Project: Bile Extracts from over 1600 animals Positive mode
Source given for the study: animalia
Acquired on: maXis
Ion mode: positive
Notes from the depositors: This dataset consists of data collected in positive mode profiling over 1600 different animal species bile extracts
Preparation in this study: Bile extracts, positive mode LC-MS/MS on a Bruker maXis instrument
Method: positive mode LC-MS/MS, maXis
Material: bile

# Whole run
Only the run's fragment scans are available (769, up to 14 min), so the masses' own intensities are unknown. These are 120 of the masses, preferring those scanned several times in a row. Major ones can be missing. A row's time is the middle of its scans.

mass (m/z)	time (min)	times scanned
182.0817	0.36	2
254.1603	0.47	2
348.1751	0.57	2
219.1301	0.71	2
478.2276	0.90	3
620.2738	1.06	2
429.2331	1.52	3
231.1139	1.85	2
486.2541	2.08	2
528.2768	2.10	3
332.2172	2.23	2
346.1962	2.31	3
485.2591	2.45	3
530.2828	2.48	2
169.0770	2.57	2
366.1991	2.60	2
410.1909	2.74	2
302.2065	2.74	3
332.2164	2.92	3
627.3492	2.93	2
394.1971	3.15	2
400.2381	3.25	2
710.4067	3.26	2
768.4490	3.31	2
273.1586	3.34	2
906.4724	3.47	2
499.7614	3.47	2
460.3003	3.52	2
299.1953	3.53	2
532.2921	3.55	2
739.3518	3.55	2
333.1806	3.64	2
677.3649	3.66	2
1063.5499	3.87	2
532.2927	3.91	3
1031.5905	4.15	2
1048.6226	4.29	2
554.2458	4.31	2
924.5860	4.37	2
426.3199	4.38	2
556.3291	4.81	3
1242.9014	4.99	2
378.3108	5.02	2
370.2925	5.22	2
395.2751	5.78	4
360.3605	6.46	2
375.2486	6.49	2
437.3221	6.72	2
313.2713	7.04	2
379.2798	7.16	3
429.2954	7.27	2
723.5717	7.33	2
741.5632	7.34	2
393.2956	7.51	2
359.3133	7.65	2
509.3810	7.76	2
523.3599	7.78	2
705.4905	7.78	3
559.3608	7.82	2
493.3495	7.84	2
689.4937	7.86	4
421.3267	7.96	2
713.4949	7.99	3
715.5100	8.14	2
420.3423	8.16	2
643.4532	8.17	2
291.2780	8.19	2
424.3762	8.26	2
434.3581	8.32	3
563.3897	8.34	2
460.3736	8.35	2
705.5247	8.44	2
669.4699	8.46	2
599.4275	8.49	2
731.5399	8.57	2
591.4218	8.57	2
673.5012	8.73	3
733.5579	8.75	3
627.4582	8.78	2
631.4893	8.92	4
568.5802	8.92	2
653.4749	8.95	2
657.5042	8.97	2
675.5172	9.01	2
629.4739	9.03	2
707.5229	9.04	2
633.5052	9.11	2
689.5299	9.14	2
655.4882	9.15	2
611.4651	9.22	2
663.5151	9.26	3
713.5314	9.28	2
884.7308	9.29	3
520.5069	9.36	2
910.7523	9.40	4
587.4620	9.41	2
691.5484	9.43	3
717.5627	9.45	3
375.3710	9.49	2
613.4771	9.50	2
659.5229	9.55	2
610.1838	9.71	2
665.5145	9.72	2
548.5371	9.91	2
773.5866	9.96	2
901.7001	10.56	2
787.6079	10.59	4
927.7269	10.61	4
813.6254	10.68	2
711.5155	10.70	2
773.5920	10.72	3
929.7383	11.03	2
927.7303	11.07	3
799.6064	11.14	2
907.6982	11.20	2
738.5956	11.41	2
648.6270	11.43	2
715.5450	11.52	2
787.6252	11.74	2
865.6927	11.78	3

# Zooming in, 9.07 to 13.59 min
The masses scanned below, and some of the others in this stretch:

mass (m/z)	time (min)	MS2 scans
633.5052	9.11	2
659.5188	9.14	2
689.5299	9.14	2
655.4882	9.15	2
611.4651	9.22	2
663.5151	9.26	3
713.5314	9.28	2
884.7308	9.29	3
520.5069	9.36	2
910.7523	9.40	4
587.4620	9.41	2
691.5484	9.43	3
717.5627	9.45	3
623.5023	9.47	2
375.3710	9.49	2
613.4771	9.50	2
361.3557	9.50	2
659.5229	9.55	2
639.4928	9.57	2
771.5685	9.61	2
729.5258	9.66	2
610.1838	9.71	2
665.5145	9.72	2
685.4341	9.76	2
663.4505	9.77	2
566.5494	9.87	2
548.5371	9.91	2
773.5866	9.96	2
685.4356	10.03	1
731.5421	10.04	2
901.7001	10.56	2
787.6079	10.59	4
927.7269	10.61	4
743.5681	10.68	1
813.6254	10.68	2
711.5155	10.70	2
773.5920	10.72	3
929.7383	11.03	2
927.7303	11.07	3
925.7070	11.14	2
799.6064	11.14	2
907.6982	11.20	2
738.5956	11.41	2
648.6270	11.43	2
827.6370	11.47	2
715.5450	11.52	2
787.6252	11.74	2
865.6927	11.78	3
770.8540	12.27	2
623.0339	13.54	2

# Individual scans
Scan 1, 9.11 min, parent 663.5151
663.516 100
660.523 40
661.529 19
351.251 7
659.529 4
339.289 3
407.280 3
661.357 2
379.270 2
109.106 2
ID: Best ion formula, uncertain: C38H72NaO7+. A better scan would help confirm this.

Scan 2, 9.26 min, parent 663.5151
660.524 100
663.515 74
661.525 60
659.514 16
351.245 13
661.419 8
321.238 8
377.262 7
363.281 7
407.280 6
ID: Best ion formula, uncertain: C38H72NaO7+. A better scan would help confirm this. Some main peaks are unassigned, so the spectrum may be mixed.

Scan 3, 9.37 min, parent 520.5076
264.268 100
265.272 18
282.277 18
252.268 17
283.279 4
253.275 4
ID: The fragments point to ceramide: Cer 18:1;O2/16:0, C34H67NO3, [M+H-H2O]+.
Fragment ions: 282.277: C18H36NO+; 264.268: C18H34N+; 252.268: C17H34N+

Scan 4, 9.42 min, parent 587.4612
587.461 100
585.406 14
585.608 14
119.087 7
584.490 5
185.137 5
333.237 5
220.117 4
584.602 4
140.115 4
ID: Best ion formula, uncertain: C35H64NaO5+. A better scan would help confirm this.

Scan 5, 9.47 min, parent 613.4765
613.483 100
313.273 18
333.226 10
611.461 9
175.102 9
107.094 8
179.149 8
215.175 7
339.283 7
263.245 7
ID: Best ion formula, uncertain: C39H65O5+. A better scan would help confirm this.

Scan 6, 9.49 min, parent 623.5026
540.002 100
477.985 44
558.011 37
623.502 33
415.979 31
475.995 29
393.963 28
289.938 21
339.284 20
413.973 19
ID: No annotation.

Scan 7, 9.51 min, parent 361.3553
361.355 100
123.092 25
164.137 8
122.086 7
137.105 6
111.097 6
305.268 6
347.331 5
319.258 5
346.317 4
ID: Best ion formula, uncertain: C24H45N2+. A better scan would help confirm this.

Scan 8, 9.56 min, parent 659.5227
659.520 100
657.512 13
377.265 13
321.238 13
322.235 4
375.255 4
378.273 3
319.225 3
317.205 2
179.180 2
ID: Best ion formula, uncertain: C39H72NaO6+. A better scan would help confirm this.
Fragment ions: 659.520: C39H72NaO6+ (precursor); 377.265: C21H38NaO4+; 321.238: C18H34NaO3+; 179.180: C13H23+

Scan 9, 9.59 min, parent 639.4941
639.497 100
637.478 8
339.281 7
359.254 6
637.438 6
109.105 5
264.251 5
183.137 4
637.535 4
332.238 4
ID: Best ion formula, uncertain: C41H67O5+. A better scan would help confirm this.

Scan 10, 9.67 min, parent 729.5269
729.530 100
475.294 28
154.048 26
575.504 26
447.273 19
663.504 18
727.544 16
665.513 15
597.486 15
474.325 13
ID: Precursor loses CH2O2 + H2O to 665.513, C5H8O4 to 597.486.

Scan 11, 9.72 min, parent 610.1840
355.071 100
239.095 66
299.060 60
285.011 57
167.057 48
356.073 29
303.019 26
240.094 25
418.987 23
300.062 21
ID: Reads as siloxane background ion. A better scan would help confirm this.

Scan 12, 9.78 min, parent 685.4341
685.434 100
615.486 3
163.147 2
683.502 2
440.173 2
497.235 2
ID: Ion formula C42H63NaO4P+; adduct and structure open. Another ion of the same compound would help confirm this.

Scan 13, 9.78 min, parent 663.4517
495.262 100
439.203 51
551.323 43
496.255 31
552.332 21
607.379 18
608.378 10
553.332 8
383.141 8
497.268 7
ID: Best ion formula, uncertain: C42H64O4P+.

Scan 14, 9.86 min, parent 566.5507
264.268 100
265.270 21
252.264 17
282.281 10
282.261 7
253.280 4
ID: The fragments point to ceramide: Cer 18:1;O2/18:0, C36H71NO3, [M+H]+.
Fragment ions: 282.281: C18H36NO+; 264.268: C18H34N+

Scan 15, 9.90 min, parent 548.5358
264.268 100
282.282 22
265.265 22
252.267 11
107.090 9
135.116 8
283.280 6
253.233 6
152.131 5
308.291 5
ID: Level 3: Cer 18:1;O2/18:0 | C36H71NO3 | [M+H-H2O]+.
Fragment ions: 282.282: C18H36NO+; 264.268: C18H34N+; 135.116: C10H15+

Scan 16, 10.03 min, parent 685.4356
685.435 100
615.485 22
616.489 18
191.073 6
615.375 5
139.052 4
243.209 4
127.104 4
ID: Best ion formula, uncertain: C42H63NaO4P+. Another ion of the same compound would help confirm this.

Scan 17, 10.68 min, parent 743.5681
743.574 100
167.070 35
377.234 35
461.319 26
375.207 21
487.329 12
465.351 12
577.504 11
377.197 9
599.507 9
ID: Formula candidates: C41H80N2O7P+ 0.08.

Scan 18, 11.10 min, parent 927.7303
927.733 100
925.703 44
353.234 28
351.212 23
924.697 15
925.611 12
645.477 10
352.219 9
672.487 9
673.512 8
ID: Unassigned.

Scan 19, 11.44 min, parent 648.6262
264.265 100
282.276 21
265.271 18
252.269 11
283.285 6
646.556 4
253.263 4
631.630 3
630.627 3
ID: Ion formula C42H82NO3+; adduct and structure open. A better scan would help confirm this. Some main peaks are unassigned, so the spectrum may be mixed.

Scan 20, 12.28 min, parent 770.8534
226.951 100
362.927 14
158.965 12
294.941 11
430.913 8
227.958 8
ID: Reads as salt cluster ion.

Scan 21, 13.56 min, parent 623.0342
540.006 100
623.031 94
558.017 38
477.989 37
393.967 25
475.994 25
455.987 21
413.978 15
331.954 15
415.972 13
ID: Formula candidates: C22H23O17S2+ 0.10.

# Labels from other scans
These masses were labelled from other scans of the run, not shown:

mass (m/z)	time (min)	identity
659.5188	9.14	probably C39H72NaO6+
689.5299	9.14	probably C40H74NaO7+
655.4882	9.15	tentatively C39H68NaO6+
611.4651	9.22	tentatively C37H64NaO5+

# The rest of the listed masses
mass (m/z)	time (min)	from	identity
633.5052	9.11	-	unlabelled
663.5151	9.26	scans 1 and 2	tentatively C38H72NaO7+
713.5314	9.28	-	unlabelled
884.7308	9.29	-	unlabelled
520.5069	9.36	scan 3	Cer 18:1;O2/16:0, C34H67NO3 [M+H-H2O]+
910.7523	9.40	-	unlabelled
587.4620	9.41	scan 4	tentatively C35H64NaO5+
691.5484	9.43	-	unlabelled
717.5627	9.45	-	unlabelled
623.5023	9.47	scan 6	unlabelled
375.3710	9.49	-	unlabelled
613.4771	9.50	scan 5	tentatively C39H65O5+
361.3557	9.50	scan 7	tentatively C24H45N2+
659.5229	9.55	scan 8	tentatively C39H72NaO6+
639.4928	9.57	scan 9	tentatively C41H67O5+
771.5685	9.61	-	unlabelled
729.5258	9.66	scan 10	unlabelled
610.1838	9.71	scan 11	probably a siloxane background ion
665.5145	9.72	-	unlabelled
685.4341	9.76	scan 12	probably C42H63NaO4P+
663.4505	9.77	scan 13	tentatively C42H64O4P+
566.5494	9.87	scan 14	Cer 18:1;O2/18:0, C36H71NO3 [M+H]+
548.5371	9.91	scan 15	Cer 18:1;O2/18:0, C36H71NO3 [M+H-H2O]+
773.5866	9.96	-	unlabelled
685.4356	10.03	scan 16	tentatively C42H63NaO4P+
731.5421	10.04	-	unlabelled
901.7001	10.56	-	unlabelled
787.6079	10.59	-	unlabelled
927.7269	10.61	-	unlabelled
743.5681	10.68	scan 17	unlabelled
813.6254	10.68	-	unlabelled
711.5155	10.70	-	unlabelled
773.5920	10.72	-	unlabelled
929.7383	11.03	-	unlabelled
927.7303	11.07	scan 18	unlabelled
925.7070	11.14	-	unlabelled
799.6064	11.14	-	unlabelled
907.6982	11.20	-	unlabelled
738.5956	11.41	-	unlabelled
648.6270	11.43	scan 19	probably C42H82NO3+ (the spectrum may be mixed)
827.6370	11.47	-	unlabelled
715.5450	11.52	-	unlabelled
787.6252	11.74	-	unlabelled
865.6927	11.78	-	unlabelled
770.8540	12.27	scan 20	probably a salt cluster ion
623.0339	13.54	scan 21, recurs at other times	unlabelled (perhaps background, or a peak's tail)